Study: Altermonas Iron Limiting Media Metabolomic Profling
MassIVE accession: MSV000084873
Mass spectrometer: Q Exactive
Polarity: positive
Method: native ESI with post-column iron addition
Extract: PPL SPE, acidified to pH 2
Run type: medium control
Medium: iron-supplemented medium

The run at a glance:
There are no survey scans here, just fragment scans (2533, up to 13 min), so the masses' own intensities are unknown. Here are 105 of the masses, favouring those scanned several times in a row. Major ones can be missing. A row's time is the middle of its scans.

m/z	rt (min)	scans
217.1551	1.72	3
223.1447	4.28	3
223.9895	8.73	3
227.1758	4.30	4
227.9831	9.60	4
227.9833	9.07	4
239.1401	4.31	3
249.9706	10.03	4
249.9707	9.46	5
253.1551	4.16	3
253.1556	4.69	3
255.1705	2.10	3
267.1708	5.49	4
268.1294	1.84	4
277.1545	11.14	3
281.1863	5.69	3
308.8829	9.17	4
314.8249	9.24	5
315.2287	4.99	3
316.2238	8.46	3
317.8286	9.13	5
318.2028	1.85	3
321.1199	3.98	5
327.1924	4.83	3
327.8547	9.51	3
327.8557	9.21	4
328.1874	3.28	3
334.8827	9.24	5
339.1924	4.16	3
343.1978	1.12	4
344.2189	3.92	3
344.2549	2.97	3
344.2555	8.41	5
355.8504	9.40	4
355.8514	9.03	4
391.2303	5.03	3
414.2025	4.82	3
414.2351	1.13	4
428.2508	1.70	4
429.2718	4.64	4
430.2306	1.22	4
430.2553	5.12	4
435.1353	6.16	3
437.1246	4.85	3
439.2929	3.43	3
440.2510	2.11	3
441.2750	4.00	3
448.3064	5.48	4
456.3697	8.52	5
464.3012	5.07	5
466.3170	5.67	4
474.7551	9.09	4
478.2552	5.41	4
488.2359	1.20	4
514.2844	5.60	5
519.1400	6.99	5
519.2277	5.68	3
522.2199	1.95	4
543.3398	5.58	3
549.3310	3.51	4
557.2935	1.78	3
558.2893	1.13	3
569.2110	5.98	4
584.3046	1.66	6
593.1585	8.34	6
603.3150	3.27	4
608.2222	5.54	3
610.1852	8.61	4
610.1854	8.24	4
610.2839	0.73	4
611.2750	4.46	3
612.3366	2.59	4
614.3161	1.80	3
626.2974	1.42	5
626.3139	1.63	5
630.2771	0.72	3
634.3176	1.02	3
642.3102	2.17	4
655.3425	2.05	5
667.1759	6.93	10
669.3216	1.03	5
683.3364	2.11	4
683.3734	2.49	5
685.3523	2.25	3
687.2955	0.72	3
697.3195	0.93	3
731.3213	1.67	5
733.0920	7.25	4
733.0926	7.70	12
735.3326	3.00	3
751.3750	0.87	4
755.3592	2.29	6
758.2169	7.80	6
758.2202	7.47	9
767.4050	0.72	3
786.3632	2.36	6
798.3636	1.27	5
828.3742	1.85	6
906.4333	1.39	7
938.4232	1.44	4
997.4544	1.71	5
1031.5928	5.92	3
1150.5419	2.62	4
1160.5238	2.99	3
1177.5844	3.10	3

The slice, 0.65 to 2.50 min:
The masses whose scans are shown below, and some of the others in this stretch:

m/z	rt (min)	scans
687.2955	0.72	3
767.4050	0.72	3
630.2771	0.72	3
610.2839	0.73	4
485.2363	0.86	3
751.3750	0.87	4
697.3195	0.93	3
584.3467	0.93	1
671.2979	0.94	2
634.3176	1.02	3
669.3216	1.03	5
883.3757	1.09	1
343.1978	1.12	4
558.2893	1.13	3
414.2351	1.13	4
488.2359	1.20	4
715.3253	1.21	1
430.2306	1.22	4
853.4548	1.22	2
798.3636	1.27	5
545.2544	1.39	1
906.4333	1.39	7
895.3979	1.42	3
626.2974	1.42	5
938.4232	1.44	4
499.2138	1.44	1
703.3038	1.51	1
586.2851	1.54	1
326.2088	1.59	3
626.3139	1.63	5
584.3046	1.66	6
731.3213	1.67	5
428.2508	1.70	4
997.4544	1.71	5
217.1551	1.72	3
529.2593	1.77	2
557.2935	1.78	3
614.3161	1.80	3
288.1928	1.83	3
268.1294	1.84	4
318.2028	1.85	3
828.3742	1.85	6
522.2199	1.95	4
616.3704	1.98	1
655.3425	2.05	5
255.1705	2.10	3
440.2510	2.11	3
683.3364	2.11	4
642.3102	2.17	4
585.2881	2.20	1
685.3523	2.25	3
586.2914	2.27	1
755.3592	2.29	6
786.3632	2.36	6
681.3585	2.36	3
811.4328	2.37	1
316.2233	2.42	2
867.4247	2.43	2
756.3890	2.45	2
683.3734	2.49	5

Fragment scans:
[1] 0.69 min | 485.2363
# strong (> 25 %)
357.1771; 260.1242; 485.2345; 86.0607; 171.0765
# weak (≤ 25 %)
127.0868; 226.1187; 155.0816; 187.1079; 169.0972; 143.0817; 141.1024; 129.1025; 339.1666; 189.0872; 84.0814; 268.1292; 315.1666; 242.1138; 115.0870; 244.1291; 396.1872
Ion C20H33N6O8+, likely [M+H]+ of C20H32N6O8; structure open. Confidence 0.73.
Annotated peaks:
84.0814 C5H10N+
86.0607 C4H8NO+
115.0870 C5H11N2O+
127.0868 C6H11N2O+
129.1025 C6H13N2O+
141.1024 C7H13N2O+
143.0817 C6H11N2O2+
155.0816 C7H11N2O2+
169.0972 C8H13N2O2+
171.0765 C7H11N2O3+
187.1079 C8H15N2O3+
189.0872 C7H13N2O4+
226.1187 C10H16N3O3+
242.1138 C10H16N3O4+
244.1291 C10H18N3O4+
260.1242 C10H18N3O5+
268.1292 C12H18N3O4+
315.1666 C13H23N4O5+
339.1666 C15H23N4O5+
357.1771 C15H25N4O6+
396.1872 C17H26N5O6+
485.2345 C20H33N6O8+ precursor

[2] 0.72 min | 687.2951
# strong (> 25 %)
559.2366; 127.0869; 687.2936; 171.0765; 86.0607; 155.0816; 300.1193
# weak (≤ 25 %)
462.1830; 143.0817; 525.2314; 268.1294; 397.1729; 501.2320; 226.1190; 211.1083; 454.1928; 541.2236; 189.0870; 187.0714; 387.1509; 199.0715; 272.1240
Ion C27H43N8O13+, likely [M+H]+ of C27H42N8O13; structure open. Confidence 0.88.
Annotated peaks:
86.0607 C4H8NO+
127.0869 C6H11N2O+
143.0817 C6H11N2O2+
155.0816 C7H11N2O2+
171.0765 C7H11N2O3+
187.0714 C7H11N2O4+
189.0870 C7H13N2O4+
199.0715 C8H11N2O4+
211.1083 C10H15N2O3+
226.1190 C10H16N3O3+
268.1294 C12H18N3O4+
272.1240 C11H18N3O5+
300.1193 C12H18N3O6+
397.1729 C17H25N4O7+
462.1830 C17H28N5O10+
559.2366 C22H35N6O11+
687.2936 C27H43N8O13+ precursor

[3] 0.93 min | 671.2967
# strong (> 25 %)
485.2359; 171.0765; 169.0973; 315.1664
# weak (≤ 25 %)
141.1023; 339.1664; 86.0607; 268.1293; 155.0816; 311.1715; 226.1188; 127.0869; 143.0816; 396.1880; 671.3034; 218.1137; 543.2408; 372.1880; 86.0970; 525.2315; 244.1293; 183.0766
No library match. No formula scored well. Low-mass fragments fit 171.0765 C7H11N2O3+, 169.0973 C8H13N2O2+, 155.0816 C7H11N2O2+, 143.0816 C6H11N2O2+, 141.1023 C7H13N2O+, 127.0869 C6H11N2O+, 86.0607 C4H8NO+.

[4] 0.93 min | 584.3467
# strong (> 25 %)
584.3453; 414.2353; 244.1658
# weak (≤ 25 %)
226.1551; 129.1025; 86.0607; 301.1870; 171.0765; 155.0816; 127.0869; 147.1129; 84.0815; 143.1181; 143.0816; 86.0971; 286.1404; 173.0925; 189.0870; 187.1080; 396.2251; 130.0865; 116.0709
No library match. No formula scored well. Low-mass fragments fit 173.0925 C7H13N2O3+, 171.0765 C7H11N2O3+, 155.0816 C7H11N2O2+, 147.1129 C6H15N2O2+, 143.1181 C7H15N2O+, 143.0816 C6H11N2O2+, 130.0865 C6H12NO2+, 129.1025 C6H13N2O+, 127.0869 C6H11N2O+, 116.0709 C5H10NO2+, 86.0971 C5H12N+, 86.0607 C4H8NO+, 84.0815 C5H10N+. Commonly read as 84.0815 (lysine or pipecolate immonium), though other structures fit.

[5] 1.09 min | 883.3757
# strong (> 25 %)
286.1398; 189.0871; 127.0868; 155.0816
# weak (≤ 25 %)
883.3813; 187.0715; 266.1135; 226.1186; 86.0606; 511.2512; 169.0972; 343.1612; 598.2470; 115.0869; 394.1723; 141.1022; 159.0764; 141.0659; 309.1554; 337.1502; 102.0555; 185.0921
Ion C36H55N10O16+, likely [M+H]+ of C36H54N10O16; structure open. Confidence 0.77.
Annotated peaks:
86.0606 C4H8NO+
102.0555 C4H8NO2+
115.0869 C5H11N2O+
127.0868 C6H11N2O+
141.0659 C6H9N2O2+
141.1022 C7H13N2O+
155.0816 C7H11N2O2+
159.0764 C6H11N2O3+
169.0972 C8H13N2O2+
185.0921 C8H13N2O3+
187.0715 C7H11N2O4+
189.0871 C7H13N2O4+
226.1186 C10H16N3O3+
266.1135 C12H16N3O4+
286.1398 C12H20N3O5+
883.3813 C36H55N10O16+ precursor

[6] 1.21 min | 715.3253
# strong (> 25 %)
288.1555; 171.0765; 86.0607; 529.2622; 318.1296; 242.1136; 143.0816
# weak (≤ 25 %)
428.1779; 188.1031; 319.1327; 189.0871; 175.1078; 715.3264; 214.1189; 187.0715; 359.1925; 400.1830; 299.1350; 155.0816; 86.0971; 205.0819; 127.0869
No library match. Ranked ion formulas (unconfirmed): C28H51N4O17+, score 0.28. Low-mass fragments fit 171.0765 C7H11N2O3+, 143.0816 C6H11N2O2+, 86.0607 C4H8NO+.

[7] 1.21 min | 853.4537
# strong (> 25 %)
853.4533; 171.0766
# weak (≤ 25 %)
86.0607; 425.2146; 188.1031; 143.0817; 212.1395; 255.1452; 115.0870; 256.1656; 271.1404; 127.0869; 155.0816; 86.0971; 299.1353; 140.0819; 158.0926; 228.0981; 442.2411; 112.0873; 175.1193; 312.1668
Ion formula probably C36H61N12O12+. Confidence 0.63.
Annotated peaks:
86.0607 C4H8NO+
86.0971 C5H12N+
112.0873 C5H10N3+
115.0870 C5H11N2O+
127.0869 C6H11N2O+
140.0819 C6H10N3O+
143.0817 C6H11N2O2+
155.0816 C7H11N2O2+
158.0926 C6H12N3O2+
171.0766 C7H11N2O3+
175.1193 C6H15N4O2+
188.1031 C7H14N3O3+
212.1395 C10H18N3O2+
228.0981 C9H14N3O4+
256.1656 C12H22N3O3+
853.4533 C36H61N12O12+ precursor

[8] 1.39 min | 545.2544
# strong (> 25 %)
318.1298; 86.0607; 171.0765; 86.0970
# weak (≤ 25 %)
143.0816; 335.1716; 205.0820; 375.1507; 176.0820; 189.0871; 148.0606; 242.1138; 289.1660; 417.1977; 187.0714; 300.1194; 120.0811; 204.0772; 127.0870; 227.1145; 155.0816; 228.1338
Ion C22H37N6O10+, likely [M+H]+ of C22H36N6O10; structure open. This scan alone may not settle the call. Confidence 0.86.
Annotated peaks:
86.0607 C4H8NO+
86.0970 C5H12N+
143.0816 C6H11N2O2+
148.0606 C5H10NO4+
171.0765 C7H11N2O3+
176.0820 C9H10N3O+
189.0871 C7H13N2O4+
205.0820 C7H13N2O5+
242.1138 C10H16N3O4+
318.1298 C12H20N3O7+
375.1507 C14H23N4O8+

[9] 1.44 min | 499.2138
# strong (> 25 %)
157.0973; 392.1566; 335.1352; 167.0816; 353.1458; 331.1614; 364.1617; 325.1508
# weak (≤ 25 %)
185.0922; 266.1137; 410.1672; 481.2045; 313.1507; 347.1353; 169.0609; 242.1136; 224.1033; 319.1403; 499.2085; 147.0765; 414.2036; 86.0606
Ion C20H31N6O9+, likely [M+H]+ of C20H30N6O9; structure open. Confidence 0.87. Class: Polypeptides.
Possible structures for C20H30N6O9 [M+H]+ (probability):
CC(NC(=O)CNC(=O)C(CO)NC(=O)C1CCCN1C(=O)CNC(=O)C1CCC(=O)N1)C(=O)O (in silico), p=0.20
other, p=0.80
Annotated peaks:
86.0606 C4H8NO+
147.0765 C5H11N2O3+
157.0973 C7H13N2O2+
167.0816 C8H11N2O2+
169.0609 C7H9N2O3+
185.0922 C8H13N2O3+
224.1033 C10H14N3O3+
242.1136 C10H16N3O4+
266.1137 C12H16N3O4+
331.1614 C13H23N4O6+
353.1458 C15H21N4O6+
392.1566 C17H22N5O6+
410.1672 C17H24N5O7+
481.2045 C20H29N6O8+

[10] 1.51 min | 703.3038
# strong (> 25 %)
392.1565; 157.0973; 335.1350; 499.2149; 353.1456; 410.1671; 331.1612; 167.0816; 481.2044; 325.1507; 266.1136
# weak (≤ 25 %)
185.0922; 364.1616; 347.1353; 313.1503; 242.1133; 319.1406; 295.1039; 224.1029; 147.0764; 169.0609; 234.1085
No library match. No formula scored well. Low-mass fragments fit 169.0609 C7H9N2O3+, 157.0973 C7H13N2O2+, 147.0764 C5H11N2O3+.

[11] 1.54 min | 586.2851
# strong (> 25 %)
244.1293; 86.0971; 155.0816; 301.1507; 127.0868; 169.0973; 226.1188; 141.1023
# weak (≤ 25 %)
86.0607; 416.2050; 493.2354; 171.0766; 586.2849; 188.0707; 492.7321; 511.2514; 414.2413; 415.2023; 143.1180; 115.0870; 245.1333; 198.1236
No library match. No formula scored well. Neutral losses: C2H5NO2 to 511.2514. Low-mass fragments fit 171.0766 C7H11N2O3+, 169.0973 C8H13N2O2+, 155.0816 C7H11N2O2+, 143.1180 C7H15N2O+, 141.1023 C7H13N2O+, 127.0868 C6H11N2O+, 115.0870 C5H11N2O+, 86.0971 C5H12N+, 86.0607 C4H8NO+. Commonly read as 86.0971 (leucine or isoleucine immonium), though other structures fit.

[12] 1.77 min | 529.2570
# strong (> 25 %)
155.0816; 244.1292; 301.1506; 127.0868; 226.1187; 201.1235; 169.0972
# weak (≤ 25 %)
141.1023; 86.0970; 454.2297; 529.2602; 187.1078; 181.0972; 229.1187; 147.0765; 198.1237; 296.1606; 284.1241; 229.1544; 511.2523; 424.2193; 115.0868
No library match. No formula scored well. Low-mass fragments fit 155.0816 C7H11N2O2+, 147.0765 C5H11N2O3+, 141.1023 C7H13N2O+, 127.0868 C6H11N2O+, 115.0868 C5H11N2O+, 86.0970 C5H12N+.

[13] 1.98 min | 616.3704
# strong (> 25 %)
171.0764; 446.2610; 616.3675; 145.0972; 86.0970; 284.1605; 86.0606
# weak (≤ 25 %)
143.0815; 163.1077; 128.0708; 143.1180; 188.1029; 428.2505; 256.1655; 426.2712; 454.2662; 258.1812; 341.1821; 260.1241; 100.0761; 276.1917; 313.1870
Ion formula probably C27H50N7O9+. This scan alone may not settle the call. Confidence 0.67.
Annotated peaks:
86.0606 C4H8NO+
86.0970 C5H12N+
100.0761 C5H10NO+
128.0708 C6H10NO2+
143.0815 C6H11N2O2+
143.1180 C7H15N2O+
145.0972 C6H13N2O2+
163.1077 C6H15N2O3+
171.0764 C7H11N2O3+
188.1029 C7H14N3O3+
256.1655 C12H22N3O3+
258.1812 C12H24N3O3+
260.1241 C10H18N3O5+
276.1917 C12H26N3O4+
284.1605 C13H22N3O4+
428.2505 C19H34N5O6+
446.2610 C19H36N5O7+
454.2662 C21H36N5O6+
616.3675 C27H50N7O9+ precursor

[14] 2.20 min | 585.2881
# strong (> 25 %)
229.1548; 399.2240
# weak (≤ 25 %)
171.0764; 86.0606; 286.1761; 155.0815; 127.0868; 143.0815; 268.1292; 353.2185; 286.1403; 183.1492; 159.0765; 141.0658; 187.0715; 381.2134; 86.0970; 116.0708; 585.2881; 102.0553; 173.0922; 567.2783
Ion C25H41N6O10+, likely [M+H]+ of C25H40N6O10; structure open. Confidence 0.76. Class: Carboxylic acids and derivatives.
Annotated peaks:
86.0606 C4H8NO+
127.0868 C6H11N2O+
143.0815 C6H11N2O2+
155.0815 C7H11N2O2+
171.0764 C7H11N2O3+
229.1548 C11H21N2O3+
268.1292 C12H18N3O4+
286.1761 C13H24N3O4+
585.2881 C25H41N6O10+ precursor

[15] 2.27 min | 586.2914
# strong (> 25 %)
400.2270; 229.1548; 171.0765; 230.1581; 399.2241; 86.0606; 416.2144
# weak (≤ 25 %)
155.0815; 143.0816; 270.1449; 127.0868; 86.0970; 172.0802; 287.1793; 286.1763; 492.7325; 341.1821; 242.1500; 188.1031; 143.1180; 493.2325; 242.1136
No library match. No formula scored well. Low-mass fragments fit 171.0765 C7H11N2O3+, 155.0815 C7H11N2O2+, 143.1180 C7H15N2O+, 143.0816 C6H11N2O2+, 127.0868 C6H11N2O+, 86.0970 C5H12N+, 86.0606 C4H8NO+. Commonly read as 86.0970 (leucine or isoleucine immonium), though other structures fit.

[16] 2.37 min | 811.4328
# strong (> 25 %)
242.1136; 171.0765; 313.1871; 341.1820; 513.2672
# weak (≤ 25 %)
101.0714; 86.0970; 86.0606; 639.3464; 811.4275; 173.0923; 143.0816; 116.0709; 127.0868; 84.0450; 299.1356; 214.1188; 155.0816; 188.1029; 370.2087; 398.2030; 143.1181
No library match. No formula scored well. Low-mass fragments fit 173.0923 C7H13N2O3+, 171.0765 C7H11N2O3+, 155.0816 C7H11N2O2+, 143.1181 C7H15N2O+, 143.0816 C6H11N2O2+, 127.0868 C6H11N2O+, 116.0709 C5H10NO2+, 101.0714 C4H9N2O+, 86.0970 C5H12N+, 86.0606 C4H8NO+, 84.0450 C4H6NO+. Commonly read as 86.0970 (leucine or isoleucine immonium), though other structures fit.

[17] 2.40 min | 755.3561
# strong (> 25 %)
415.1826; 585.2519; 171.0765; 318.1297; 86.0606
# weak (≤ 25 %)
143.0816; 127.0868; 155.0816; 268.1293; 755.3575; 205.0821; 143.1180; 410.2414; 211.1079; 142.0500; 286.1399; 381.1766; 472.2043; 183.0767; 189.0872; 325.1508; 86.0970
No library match. Ranked ion formulas (unconfirmed): C31H55N4O17+, score 0.23. Low-mass fragments fit 171.0765 C7H11N2O3+, 155.0816 C7H11N2O2+, 143.1180 C7H15N2O+, 143.0816 C6H11N2O2+, 142.0500 C6H8NO3+, 127.0868 C6H11N2O+, 86.0606 C4H8NO+.

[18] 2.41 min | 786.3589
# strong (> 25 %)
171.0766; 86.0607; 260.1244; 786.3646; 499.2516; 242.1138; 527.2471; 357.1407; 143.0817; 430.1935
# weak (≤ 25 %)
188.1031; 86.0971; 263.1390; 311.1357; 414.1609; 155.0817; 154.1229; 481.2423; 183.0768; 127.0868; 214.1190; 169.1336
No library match. No formula scored well. Low-mass fragments fit 171.0766 C7H11N2O3+, 155.0817 C7H11N2O2+, 154.1229 C9H16NO+, 143.0817 C6H11N2O2+, 127.0868 C6H11N2O+, 86.0971 C5H12N+, 86.0607 C4H8NO+. Commonly read as 86.0971 (leucine or isoleucine immonium), though other structures fit.

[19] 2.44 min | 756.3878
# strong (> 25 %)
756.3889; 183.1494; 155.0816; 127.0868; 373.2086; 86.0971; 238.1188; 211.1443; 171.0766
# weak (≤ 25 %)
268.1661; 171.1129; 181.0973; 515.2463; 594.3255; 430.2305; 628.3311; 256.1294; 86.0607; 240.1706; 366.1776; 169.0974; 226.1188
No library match. Ranked ion formulas (unconfirmed): C31H58N5O16+, score 0.09. Low-mass fragments fit 171.0766 C7H11N2O3+, 169.0974 C8H13N2O2+, 155.0816 C7H11N2O2+, 127.0868 C6H11N2O+, 86.0971 C5H12N+, 86.0607 C4H8NO+. Commonly read as 86.0971 (leucine or isoleucine immonium), though other structures fit.

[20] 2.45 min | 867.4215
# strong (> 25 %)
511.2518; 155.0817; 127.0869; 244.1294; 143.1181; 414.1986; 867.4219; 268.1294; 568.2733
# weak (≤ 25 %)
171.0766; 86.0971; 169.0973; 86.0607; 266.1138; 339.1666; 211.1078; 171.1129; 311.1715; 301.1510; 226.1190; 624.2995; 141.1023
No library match. No formula scored well. Low-mass fragments fit 171.0766 C7H11N2O3+, 169.0973 C8H13N2O2+, 155.0817 C7H11N2O2+, 143.1181 C7H15N2O+, 141.1023 C7H13N2O+, 127.0869 C6H11N2O+, 86.0971 C5H12N+, 86.0607 C4H8NO+. Commonly read as 86.0971 (leucine or isoleucine immonium), though other structures fit.

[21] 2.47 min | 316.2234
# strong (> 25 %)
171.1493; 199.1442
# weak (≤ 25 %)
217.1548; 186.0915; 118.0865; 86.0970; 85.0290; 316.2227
Tentatively CC(C)C(N)C(=O)NC(C(=O)NC(C(=O)O)C(C)C)C(C)C or a related isomer (C15H29N3O4, [M+H]+). Confidence 0.51.
Possible structures for C15H29N3O4 [M+H]+ (probability):
CC(C)C(N)C(=O)NC(C(=O)NC(C(=O)O)C(C)C)C(C)C, p=0.44
other, p=0.56
Annotated peaks:
171.1493 C9H19N2O+
199.1442 C10H19N2O2+
217.1548 C10H21N2O3+
316.2227 C15H30N3O4+ precursor

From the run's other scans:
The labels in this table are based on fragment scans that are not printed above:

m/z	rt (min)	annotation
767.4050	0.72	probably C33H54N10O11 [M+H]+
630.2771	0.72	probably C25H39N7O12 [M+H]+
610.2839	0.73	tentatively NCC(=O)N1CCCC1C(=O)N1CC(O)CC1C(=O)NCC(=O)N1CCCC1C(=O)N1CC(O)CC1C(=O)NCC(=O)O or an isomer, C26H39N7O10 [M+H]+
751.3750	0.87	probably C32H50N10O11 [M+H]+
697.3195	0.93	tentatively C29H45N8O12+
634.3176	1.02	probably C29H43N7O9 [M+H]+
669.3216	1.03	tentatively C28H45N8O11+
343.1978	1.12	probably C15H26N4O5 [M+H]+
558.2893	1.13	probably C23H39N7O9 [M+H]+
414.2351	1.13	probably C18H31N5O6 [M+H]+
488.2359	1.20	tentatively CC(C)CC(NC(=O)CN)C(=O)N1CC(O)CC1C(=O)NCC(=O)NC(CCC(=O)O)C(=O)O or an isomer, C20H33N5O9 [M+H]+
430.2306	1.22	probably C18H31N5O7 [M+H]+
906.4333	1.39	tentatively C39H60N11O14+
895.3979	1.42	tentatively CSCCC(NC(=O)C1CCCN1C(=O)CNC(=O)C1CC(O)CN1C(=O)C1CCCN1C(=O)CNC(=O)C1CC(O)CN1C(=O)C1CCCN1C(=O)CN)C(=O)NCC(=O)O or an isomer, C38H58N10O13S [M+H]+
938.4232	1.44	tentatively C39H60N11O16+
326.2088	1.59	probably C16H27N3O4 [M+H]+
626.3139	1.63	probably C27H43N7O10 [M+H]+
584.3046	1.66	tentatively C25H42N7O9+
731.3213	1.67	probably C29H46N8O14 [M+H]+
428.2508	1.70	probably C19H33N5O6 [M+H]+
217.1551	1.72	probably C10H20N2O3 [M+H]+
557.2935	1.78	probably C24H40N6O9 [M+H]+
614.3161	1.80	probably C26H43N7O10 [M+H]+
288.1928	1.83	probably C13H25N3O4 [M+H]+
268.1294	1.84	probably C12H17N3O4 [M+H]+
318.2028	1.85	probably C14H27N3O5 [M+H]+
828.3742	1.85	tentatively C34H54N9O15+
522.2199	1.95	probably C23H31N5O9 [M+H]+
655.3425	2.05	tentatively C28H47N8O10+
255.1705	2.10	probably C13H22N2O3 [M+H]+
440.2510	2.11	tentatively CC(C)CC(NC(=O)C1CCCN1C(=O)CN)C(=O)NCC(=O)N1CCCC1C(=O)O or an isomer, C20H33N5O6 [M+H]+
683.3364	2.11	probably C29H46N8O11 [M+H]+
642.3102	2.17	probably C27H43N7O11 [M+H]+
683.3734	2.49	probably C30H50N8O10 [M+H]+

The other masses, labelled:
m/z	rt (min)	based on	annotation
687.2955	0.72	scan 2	probably C27H42N8O13 [M+H]+
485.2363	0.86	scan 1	probably C20H32N6O8 [M+H]+
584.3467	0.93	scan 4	unknown
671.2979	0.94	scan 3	unknown
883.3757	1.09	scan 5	probably C36H54N10O16 [M+H]+
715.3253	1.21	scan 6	unknown
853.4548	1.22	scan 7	tentatively C36H61N12O12+
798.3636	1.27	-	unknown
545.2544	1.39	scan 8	probably C22H36N6O10 [M+H]+
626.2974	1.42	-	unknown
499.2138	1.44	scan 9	probably C20H30N6O9 [M+H]+
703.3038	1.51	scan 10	unknown
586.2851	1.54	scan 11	unknown
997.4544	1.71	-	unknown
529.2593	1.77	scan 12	unknown
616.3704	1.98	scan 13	tentatively C27H50N7O9+
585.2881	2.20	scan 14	probably C25H40N6O10 [M+H]+
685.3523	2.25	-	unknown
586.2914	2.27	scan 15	unknown
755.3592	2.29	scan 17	unknown
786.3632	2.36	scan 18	unknown
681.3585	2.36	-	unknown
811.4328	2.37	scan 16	unknown
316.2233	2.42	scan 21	tentatively CC(C)C(N)C(=O)NC(C(=O)NC(C(=O)O)C(C)C)C(C)C or an isomer, C15H29N3O4 [M+H]+
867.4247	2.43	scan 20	unknown
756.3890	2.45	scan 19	unknown